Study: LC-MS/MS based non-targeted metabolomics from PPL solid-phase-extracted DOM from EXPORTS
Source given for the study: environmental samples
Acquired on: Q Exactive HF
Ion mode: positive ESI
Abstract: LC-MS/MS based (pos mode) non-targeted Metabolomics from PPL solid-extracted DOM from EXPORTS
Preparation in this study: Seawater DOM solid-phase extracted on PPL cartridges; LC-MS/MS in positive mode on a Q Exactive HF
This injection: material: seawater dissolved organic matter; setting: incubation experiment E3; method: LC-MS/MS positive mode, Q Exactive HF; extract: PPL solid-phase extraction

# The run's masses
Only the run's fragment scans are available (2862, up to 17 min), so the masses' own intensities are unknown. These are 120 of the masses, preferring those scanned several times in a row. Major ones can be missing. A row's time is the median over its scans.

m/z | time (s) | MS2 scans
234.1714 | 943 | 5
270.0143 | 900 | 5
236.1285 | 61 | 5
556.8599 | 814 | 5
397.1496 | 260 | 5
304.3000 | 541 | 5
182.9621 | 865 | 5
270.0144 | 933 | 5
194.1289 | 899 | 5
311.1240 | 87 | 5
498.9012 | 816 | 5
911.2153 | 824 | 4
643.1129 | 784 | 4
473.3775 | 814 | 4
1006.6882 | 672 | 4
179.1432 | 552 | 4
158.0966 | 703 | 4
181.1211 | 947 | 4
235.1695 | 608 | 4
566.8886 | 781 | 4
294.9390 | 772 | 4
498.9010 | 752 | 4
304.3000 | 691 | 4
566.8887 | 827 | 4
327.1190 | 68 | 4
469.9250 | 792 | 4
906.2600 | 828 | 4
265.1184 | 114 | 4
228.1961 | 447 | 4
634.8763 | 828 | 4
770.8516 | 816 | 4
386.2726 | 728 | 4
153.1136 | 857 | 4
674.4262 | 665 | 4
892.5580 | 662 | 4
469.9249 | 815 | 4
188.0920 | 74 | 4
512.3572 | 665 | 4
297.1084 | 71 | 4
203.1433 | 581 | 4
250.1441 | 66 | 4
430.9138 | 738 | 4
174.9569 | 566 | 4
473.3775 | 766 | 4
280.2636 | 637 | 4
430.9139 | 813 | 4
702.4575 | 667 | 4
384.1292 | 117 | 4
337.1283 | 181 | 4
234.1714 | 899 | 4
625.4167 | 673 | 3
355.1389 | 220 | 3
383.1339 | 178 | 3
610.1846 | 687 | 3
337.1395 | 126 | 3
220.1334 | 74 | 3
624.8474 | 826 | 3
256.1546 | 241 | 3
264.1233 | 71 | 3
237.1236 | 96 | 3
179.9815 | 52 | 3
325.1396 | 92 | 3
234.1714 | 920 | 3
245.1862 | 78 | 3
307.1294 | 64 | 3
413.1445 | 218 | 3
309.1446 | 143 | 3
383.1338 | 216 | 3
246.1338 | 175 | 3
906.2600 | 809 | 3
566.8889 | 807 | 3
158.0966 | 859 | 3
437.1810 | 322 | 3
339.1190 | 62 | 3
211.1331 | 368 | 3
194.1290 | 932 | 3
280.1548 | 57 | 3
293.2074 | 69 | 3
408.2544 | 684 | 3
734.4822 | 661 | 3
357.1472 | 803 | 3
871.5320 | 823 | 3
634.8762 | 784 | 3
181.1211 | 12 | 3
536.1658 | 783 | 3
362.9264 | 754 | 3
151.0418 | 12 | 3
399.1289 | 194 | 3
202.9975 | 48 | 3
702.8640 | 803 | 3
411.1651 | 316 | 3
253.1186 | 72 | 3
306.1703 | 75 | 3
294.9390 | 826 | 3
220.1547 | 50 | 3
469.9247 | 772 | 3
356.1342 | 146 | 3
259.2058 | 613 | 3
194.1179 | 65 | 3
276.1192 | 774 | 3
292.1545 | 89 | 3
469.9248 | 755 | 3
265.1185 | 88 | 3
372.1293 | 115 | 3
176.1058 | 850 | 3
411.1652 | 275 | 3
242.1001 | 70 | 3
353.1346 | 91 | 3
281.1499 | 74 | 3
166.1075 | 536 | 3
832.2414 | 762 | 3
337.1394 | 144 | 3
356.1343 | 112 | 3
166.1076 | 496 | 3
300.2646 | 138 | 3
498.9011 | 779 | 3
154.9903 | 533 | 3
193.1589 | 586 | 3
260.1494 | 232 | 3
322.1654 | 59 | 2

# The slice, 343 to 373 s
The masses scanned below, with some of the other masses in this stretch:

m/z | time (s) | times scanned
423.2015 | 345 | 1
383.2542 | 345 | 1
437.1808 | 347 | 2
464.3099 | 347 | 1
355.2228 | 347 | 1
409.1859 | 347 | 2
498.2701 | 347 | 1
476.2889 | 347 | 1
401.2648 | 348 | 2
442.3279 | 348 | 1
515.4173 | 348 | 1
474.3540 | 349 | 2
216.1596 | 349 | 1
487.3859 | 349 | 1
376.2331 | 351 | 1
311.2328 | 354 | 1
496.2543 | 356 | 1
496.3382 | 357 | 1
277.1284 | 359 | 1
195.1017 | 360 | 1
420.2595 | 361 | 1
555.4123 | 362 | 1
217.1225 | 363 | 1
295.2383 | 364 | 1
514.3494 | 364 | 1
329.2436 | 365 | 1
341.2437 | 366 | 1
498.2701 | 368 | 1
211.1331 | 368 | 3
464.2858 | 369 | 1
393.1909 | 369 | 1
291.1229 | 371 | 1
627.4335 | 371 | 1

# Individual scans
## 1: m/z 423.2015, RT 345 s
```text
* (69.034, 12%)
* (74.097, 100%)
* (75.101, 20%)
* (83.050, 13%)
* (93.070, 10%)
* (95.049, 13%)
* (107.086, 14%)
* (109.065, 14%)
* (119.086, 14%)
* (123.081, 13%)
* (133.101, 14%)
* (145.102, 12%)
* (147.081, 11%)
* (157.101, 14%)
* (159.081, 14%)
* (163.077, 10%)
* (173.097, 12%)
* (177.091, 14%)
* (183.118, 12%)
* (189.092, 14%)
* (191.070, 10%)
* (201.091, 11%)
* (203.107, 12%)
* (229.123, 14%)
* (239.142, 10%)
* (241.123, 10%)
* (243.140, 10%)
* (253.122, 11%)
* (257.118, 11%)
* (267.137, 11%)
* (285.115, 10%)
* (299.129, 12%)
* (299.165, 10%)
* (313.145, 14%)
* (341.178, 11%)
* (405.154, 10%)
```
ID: Ion formula probably C22H31O8+. Confidence 0.79.
Candidates for C22H30O8 [M+H]+, with the chance of each: Neurolenin B, C=C1C(=O)OC2CC(C)C=CC(=O)C(C)(O)C(OC(C)=O)C(OC(=O)CC(C)C)C12 (0.13) | none of these (0.87)
Peak assignments: m/z 313.145 C19H21O4+ | m/z 299.165 C19H23O3+ | m/z 257.118 C16H17O3+ | m/z 243.140 C16H19O2+ | m/z 241.123 C16H17O2+ | m/z 229.123 C15H17O2+ | m/z 203.107 C13H15O2+ | m/z 201.091 C13H13O2+ | m/z 191.070 C11H11O3+ | m/z 189.092 C12H13O2+ | m/z 183.118 C14H15+ | m/z 177.091 C11H13O2+ | m/z 173.097 C12H13O+ | m/z 159.081 C11H11O+ | m/z 157.101 C12H13+ | m/z 147.081 C10H11O+ | m/z 145.102 C11H13+ | m/z 133.101 C10H13+ | m/z 123.081 C8H11O+ | m/z 119.086 C9H11+ | m/z 109.065 C7H9O+ | m/z 107.086 C8H11+ | m/z 95.049 C6H7O+ | m/z 93.070 C7H9+ | m/z 83.050 C5H7O+ | m/z 69.034 C4H5O+

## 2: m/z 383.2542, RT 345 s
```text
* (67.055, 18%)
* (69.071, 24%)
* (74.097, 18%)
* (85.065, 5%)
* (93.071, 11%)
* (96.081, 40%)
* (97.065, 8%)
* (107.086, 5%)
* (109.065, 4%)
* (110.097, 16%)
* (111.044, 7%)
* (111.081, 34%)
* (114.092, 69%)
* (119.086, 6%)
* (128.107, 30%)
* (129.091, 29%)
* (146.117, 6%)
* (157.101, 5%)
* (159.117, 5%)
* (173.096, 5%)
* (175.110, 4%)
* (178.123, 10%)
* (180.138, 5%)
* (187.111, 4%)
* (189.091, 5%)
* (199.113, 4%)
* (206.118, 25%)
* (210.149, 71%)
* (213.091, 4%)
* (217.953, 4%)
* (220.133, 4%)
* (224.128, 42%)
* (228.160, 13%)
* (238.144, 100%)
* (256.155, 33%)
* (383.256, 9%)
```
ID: Ion formula probably C20H35N2O5+. Confidence 0.52.
Peak assignments: m/z 383.256 precursor | m/z 256.155 C13H22NO4+ | m/z 238.144 C13H20NO3+ | m/z 228.160 C12H22NO3+ | m/z 224.128 C12H18NO3+ | m/z 220.133 C13H18NO2+ | m/z 210.149 C12H20NO2+ | m/z 206.118 C12H16NO2+ | m/z 199.113 C14H15O+ | m/z 189.091 C12H13O2+ | m/z 187.111 C13H15O+ | m/z 180.138 C11H18NO+ | m/z 178.123 C11H16NO+ | m/z 173.096 C12H13O+ | m/z 159.117 C12H15+ | m/z 157.101 C12H13+ | m/z 146.117 C7H16NO2+ | m/z 129.091 C7H13O2+ | m/z 128.107 C7H14NO+ | m/z 119.086 C9H11+ | m/z 114.092 C6H12NO+ | m/z 111.081 C7H11O+ | m/z 111.044 C6H7O2+ | m/z 110.097 C7H12N+ | m/z 109.065 C7H9O+ | m/z 107.086 C8H11+ | m/z 97.065 C6H9O+ | m/z 96.081 C6H10N+ | m/z 93.071 C7H9+ | m/z 85.065 C5H9O+ | m/z 74.097 C4H12N+ | m/z 69.071 C5H9+ | m/z 67.055 C5H7+

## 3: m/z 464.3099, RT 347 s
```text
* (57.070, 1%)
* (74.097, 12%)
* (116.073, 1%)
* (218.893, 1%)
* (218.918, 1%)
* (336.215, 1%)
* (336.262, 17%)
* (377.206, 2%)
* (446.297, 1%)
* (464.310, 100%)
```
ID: Ion C23H43N3NaO5+, likely [M+Na]+ of C23H43N3O5; structure open. Another ion of the same compound would help confirm this. Confidence 0.90.
Peak assignments: m/z 464.310 precursor | m/z 377.206 C18H30N2NaO5+ | m/z 74.097 C4H12N+ | m/z 57.070 C4H9+

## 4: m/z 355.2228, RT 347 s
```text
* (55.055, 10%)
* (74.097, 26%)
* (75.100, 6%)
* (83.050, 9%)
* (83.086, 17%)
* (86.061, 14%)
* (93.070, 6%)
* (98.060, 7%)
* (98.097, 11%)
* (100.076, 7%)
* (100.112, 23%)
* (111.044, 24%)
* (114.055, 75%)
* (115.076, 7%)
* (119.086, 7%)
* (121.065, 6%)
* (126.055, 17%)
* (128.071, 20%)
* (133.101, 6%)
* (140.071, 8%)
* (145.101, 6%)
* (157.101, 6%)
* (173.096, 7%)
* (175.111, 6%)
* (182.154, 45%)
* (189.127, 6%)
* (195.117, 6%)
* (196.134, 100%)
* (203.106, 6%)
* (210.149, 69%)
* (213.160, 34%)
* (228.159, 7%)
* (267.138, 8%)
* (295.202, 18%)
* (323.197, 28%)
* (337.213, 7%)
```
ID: Ion C18H31N2O5+, likely [M+H]+ of C18H30N2O5; structure open. Confidence 0.73.
Peak assignments: m/z 337.213 C18H29N2O4+ | m/z 323.197 C17H27N2O4+ | m/z 295.202 C16H27N2O3+ | m/z 213.160 C11H21N2O2+ | m/z 210.149 C12H20NO2+ | m/z 196.134 C11H18NO2+ | m/z 195.117 C15H15+ | m/z 189.127 C13H17O+ | m/z 182.154 C11H20NO+ | m/z 173.096 C12H13O+ | m/z 157.101 C12H13+ | m/z 145.101 C11H13+ | m/z 140.071 C7H10NO2+ | m/z 133.101 C10H13+ | m/z 128.071 C6H10NO2+ | m/z 126.055 C6H8NO2+ | m/z 121.065 C8H9O+ | m/z 119.086 C9H11+ | m/z 115.076 C6H11O2+ | m/z 114.055 C5H8NO2+ | m/z 111.044 C6H7O2+ | m/z 100.112 C6H14N+ | m/z 100.076 C5H10NO+ | m/z 98.097 C6H12N+ | m/z 98.060 C5H8NO+ | m/z 93.070 C7H9+ | m/z 86.061 C4H8NO+ | m/z 83.086 C6H11+ | m/z 83.050 C5H7O+ | m/z 74.097 C4H12N+ | m/z 55.055 C4H7+

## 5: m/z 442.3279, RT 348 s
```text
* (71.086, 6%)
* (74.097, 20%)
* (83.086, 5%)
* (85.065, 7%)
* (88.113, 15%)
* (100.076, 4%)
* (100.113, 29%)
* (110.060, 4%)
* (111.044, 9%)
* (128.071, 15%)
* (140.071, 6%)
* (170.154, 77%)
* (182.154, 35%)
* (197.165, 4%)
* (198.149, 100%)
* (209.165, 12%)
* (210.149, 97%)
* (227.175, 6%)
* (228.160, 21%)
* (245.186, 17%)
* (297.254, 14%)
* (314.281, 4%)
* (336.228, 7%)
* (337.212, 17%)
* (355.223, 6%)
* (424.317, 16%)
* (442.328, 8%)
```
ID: Elutes with scan 3, and the two masses fit one molecule, C23H43N3O5, as [M+Na]+ there and [M+H]+ here. That would make the ion C23H44N3O5+.
Peak assignments: m/z 442.328 precursor | m/z 245.186 C12H25N2O3+ | m/z 228.160 C12H22NO3+ | m/z 227.175 C12H23N2O2+ | m/z 210.149 C12H20NO2+ | m/z 209.165 C12H21N2O+ | m/z 198.149 C11H20NO2+ | m/z 197.165 C11H21N2O+ | m/z 182.154 C11H20NO+ | m/z 170.154 C10H20NO+ | m/z 140.071 C7H10NO2+ | m/z 128.071 C6H10NO2+ | m/z 111.044 C6H7O2+ | m/z 100.113 C6H14N+ | m/z 100.076 C5H10NO+ | m/z 88.113 C5H14N+ | m/z 85.065 C5H9O+ | m/z 83.086 C6H11+ | m/z 74.097 C4H12N+ | m/z 71.086 C5H11+

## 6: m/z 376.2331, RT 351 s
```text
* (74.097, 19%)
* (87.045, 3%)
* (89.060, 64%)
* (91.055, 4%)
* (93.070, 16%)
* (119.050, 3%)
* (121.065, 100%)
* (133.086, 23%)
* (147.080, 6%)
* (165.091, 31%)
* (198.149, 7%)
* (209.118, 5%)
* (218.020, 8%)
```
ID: Likely OCCOCCOCCOCCOCCOCCOc1ccccc1 (C18H30O7, [M+NH4]+). Confidence 0.76.
Candidates for C18H30O7 [M+NH4]+, with the chance of each: OCCOCCOCCOCCOCCOCCOc1ccccc1 (0.76) | none of these (0.24)
Peak assignments: m/z 198.149 C11H20NO2+ | m/z 165.091 C10H13O2+ (piece *CCOCCOc1ccccc1) | m/z 147.080 C10H11O+ | m/z 133.086 C6H13O3+ (piece *CCOCCOCCO) | m/z 121.065 C8H9O+ (piece *CCOc1ccccc1) | m/z 93.070 C7H9+ | m/z 89.060 C4H9O2+ (piece *CCOCCO)

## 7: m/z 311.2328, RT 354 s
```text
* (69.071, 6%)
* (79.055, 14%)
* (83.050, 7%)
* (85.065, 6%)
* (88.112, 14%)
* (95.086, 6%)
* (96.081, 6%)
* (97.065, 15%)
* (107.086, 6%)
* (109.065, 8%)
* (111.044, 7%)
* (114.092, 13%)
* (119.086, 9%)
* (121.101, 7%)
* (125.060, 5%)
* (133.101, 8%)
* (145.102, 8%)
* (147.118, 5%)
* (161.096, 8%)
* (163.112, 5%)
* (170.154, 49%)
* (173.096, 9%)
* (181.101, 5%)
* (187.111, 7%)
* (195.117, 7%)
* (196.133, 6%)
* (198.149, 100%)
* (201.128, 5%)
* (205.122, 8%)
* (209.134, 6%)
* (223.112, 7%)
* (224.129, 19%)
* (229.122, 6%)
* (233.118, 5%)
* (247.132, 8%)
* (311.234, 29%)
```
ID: Ion formula C17H31N2O3+; adduct and structure open. Confidence 0.99.
Peak assignments: m/z 311.234 precursor | m/z 224.129 C12H18NO3+ | m/z 201.128 C14H17O+ | m/z 198.149 C11H20NO2+ | m/z 170.154 C10H20NO+ | m/z 163.112 C11H15O+ | m/z 161.096 C11H13O+ | m/z 147.118 C11H15+ | m/z 145.102 C11H13+ | m/z 133.101 C10H13+ | m/z 125.060 C7H9O2+ | m/z 121.101 C9H13+ | m/z 119.086 C9H11+ | m/z 114.092 C6H12NO+ | m/z 111.044 C6H7O2+ | m/z 109.065 C7H9O+ | m/z 107.086 C8H11+ | m/z 97.065 C6H9O+ | m/z 96.081 C6H10N+ | m/z 95.086 C7H11+ | m/z 88.112 C5H14N+ | m/z 85.065 C5H9O+ | m/z 83.050 C5H7O+ | m/z 79.055 C6H7+ | m/z 69.071 C5H9+

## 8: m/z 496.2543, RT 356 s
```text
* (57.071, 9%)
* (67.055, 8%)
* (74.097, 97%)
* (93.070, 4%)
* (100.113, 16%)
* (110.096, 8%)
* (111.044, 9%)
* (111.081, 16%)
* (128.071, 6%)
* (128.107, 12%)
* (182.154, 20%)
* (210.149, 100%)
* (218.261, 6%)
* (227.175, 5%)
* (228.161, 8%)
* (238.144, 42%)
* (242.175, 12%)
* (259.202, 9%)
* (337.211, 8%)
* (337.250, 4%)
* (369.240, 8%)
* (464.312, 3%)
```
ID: Ion formula probably C25H38NO9+. Confidence 0.79.
Peak assignments: m/z 238.144 C13H20NO3+ | m/z 228.161 C12H22NO3+ | m/z 210.149 C12H20NO2+ | m/z 182.154 C11H20NO+ | m/z 128.107 C7H14NO+ | m/z 128.071 C6H10NO2+ | m/z 111.081 C7H11O+ | m/z 111.044 C6H7O2+ | m/z 110.096 C7H12N+ | m/z 100.113 C6H14N+ | m/z 93.070 C7H9+ | m/z 74.097 C4H12N+ | m/z 67.055 C5H7+ | m/z 57.071 C4H9+

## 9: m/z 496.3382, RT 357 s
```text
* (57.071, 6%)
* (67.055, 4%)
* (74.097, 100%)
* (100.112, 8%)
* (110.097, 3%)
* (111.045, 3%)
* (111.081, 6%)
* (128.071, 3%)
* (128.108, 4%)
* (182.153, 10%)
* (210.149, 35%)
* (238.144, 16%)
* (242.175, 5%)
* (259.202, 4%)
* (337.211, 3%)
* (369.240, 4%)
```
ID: Ion formula probably C26H46N3O6+. Another ion of the same compound would help confirm this. Confidence 0.73.
Peak assignments: m/z 238.144 C13H20NO3+ | m/z 210.149 C12H20NO2+ | m/z 111.081 C7H11O+ | m/z 100.112 C6H14N+ | m/z 74.097 C4H12N+ | m/z 57.071 C4H9+

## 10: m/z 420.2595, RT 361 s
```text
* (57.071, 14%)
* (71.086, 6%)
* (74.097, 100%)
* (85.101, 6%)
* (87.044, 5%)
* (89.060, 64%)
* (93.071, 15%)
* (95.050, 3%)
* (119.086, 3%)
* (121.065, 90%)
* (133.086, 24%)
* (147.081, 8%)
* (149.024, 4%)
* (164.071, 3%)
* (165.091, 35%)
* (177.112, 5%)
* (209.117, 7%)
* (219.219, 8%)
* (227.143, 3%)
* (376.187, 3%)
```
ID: Ion formula C20H38NO8+; adduct and structure open. Confidence 0.99.
Peak assignments: m/z 177.112 C8H17O4+ | m/z 165.091 C10H13O2+ | m/z 149.024 C8H5O3+ | m/z 147.081 C10H11O+ | m/z 133.086 C6H13O3+ | m/z 121.065 C8H9O+ | m/z 93.071 C7H9+ | m/z 89.060 C4H9O2+ | m/z 87.044 C4H7O2+ | m/z 85.101 C6H13+ | m/z 71.086 C5H11+ | m/z 57.071 C4H9+

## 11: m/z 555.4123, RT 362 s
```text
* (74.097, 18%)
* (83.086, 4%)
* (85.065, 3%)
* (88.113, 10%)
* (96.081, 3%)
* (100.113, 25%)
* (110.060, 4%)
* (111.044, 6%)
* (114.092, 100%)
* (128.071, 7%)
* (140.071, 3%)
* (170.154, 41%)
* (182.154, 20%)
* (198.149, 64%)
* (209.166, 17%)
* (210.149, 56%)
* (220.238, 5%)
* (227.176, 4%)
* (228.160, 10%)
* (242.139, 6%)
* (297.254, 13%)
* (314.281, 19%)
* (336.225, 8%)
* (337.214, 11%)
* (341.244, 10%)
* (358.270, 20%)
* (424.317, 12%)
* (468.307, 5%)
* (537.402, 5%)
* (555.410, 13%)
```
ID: Ion C29H55N4O6+, likely [M+H]+ of C29H54N4O6; structure open. Confidence 0.99.
Peak assignments: m/z 555.410 precursor | m/z 537.402 C29H53N4O5+ | m/z 468.307 C24H42N3O6+ | m/z 337.214 C18H29N2O4+ | m/z 314.281 C17H36N3O2+ | m/z 242.139 C12H20NO4+ | m/z 228.160 C12H22NO3+ | m/z 227.176 C12H23N2O2+ | m/z 210.149 C12H20NO2+ | m/z 209.166 C12H21N2O+ | m/z 198.149 C11H20NO2+ | m/z 182.154 C11H20NO+ | m/z 170.154 C10H20NO+ | m/z 128.071 C6H10NO2+ | m/z 114.092 C6H12NO+ | m/z 111.044 C6H7O2+ | m/z 100.113 C6H14N+ | m/z 88.113 C5H14N+ | m/z 74.097 C4H12N+

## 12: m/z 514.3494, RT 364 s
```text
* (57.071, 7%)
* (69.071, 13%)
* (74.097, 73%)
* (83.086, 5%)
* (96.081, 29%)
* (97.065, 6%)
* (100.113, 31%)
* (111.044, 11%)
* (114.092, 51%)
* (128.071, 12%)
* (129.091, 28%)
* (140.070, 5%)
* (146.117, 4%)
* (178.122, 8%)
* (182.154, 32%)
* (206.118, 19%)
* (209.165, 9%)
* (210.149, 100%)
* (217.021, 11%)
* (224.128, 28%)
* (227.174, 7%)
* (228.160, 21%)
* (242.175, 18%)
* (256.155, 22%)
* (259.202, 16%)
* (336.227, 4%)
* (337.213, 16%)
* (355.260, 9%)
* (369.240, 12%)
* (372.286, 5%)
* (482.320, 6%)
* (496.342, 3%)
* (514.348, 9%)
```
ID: Ion C26H48N3O7+, likely [M+H]+ of C26H47N3O7; structure open. Confidence 0.98.
Candidates for C26H47N3O7 [M+H]+, with the chance of each: COC(=O)CCCCCNC(=O)CCCCCNC(=O)CCCCCNC(=O)CCCCC(=O)OC (0.46) | none of these (0.54)
Peak assignments: m/z 514.348 precursor | m/z 369.240 C19H33N2O5+ | m/z 355.260 C19H35N2O4+ | m/z 337.213 C18H29N2O4+ | m/z 256.155 C13H22NO4+ | m/z 242.175 C13H24NO3+ | m/z 228.160 C12H22NO3+ | m/z 224.128 C12H18NO3+ | m/z 210.149 C12H20NO2+ | m/z 209.165 C12H21N2O+ | m/z 206.118 C12H16NO2+ | m/z 182.154 C11H20NO+ | m/z 178.122 C11H16NO+ | m/z 140.070 C7H10NO2+ | m/z 129.091 C7H13O2+ | m/z 128.071 C6H10NO2+ | m/z 114.092 C6H12NO+ | m/z 111.044 C6H7O2+ | m/z 100.113 C6H14N+ | m/z 97.065 C6H9O+ | m/z 96.081 C6H10N+ | m/z 83.086 C6H11+ | m/z 74.097 C4H12N+ | m/z 69.071 C5H9+ | m/z 57.071 C4H9+

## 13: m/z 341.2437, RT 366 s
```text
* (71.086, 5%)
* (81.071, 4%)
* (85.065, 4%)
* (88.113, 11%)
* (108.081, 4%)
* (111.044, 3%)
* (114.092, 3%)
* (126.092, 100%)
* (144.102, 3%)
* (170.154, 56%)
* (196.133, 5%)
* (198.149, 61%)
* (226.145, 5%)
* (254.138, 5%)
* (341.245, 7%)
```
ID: Ion C18H33N2O4+, likely [M+H]+ of C18H32N2O4; structure open. Confidence 0.85.
Peak assignments: m/z 341.245 precursor | m/z 226.145 C12H20NO3+ | m/z 198.149 C11H20NO2+ | m/z 196.133 C11H18NO2+ | m/z 170.154 C10H20NO+ | m/z 126.092 C7H12NO+ | m/z 108.081 C7H10N+ | m/z 88.113 C5H14N+ | m/z 85.065 C5H9O+ | m/z 71.086 C5H11+

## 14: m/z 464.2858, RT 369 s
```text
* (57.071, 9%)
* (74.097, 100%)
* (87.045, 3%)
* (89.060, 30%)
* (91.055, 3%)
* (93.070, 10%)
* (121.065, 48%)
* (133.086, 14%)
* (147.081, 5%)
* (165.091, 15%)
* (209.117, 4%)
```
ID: Ion formula C22H42NO9+; adduct and structure open. Confidence 0.92. Class: Phenol ethers.
Peak assignments: m/z 165.091 C10H13O2+ | m/z 147.081 C10H11O+ | m/z 133.086 C6H13O3+ | m/z 121.065 C8H9O+ | m/z 93.070 C7H9+ | m/z 89.060 C4H9O2+ | m/z 57.071 C4H9+

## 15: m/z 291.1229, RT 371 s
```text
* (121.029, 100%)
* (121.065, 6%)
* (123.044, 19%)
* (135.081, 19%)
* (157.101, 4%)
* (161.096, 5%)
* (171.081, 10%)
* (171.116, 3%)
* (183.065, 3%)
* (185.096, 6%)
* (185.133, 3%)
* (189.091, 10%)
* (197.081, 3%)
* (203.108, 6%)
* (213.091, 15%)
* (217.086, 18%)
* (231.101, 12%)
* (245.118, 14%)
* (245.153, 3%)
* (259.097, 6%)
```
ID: Ion C16H19O5+, likely [M+H]+ of C16H18O5; structure open. Confidence 0.86.
Peak assignments: m/z 259.097 C15H15O4+ | m/z 245.118 C15H17O3+ | m/z 217.086 C13H13O3+ | m/z 213.091 C14H13O2+ | m/z 203.108 C13H15O2+ | m/z 189.091 C12H13O2+ | m/z 185.096 C13H13O+ | m/z 171.081 C12H11O+ | m/z 161.096 C11H13O+ | m/z 135.081 C9H11O+ | m/z 123.044 C7H7O2+ | m/z 121.065 C8H9O+ | m/z 121.029 C7H5O2+

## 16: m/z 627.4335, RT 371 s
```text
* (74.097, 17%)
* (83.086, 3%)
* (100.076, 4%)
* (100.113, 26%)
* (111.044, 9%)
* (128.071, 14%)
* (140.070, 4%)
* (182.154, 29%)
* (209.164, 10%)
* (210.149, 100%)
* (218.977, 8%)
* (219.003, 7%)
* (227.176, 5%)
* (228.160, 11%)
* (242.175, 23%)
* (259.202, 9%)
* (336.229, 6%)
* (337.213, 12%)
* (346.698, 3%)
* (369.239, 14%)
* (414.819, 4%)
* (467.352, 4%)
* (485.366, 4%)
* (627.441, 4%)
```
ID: Ion C32H59N4O8+, likely [M+H]+ of C32H58N4O8; structure open. Confidence 0.97.
Peak assignments: m/z 627.441 precursor | m/z 369.239 C19H33N2O5+ | m/z 337.213 C18H29N2O4+ | m/z 336.229 C18H30N3O3+ | m/z 259.202 C13H27N2O3+ | m/z 242.175 C13H24NO3+ | m/z 228.160 C12H22NO3+ | m/z 227.176 C12H23N2O2+ | m/z 210.149 C12H20NO2+ | m/z 182.154 C11H20NO+ | m/z 128.071 C6H10NO2+ | m/z 111.044 C6H7O2+ | m/z 100.113 C6H14N+ | m/z 100.076 C5H10NO+ | m/z 74.097 C4H12N+

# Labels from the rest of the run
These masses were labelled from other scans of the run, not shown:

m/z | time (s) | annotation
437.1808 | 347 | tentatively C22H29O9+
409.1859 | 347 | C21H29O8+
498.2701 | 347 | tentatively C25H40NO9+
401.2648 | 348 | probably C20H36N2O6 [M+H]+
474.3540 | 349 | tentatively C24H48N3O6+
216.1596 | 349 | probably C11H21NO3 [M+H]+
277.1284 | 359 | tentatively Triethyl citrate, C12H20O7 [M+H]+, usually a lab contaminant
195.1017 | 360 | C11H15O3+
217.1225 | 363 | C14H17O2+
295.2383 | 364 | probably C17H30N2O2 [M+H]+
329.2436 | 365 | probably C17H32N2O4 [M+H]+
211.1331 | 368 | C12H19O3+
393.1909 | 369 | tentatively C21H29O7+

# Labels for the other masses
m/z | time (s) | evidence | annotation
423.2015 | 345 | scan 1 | tentatively C22H31O8+
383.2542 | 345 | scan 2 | tentatively C20H35N2O5+
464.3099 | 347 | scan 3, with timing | probably [M+Na]+ of the molecule that gives 442.3279 (C23H43N3O5)
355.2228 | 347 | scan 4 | probably C18H30N2O5 [M+H]+
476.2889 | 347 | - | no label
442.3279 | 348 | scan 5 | probably C23H43N3O5 [M+H]+
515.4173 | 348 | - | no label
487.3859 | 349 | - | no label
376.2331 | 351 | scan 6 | likely OCCOCCOCCOCCOCCOCCOc1ccccc1, C18H30O7 [M+NH4]+, usually a lab contaminant
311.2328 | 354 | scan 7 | C17H31N2O3+
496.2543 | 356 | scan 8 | tentatively C25H38NO9+
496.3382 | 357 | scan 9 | tentatively C26H46N3O6+
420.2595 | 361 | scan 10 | C20H38NO8+
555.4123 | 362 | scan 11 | probably C29H54N4O6 [M+H]+
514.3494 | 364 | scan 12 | probably C26H47N3O7 [M+H]+
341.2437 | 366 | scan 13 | probably C18H32N2O4 [M+H]+
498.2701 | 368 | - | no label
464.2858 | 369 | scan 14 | C22H42NO9+
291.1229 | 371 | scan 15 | probably C16H18O5 [M+H]+
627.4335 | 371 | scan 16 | probably C32H58N4O8 [M+H]+

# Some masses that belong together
- At 348 s, 2 masses probably come from one molecule, C23H43N3O5: 442.3279 [M+H]+ and 464.3099 [M+Na]+.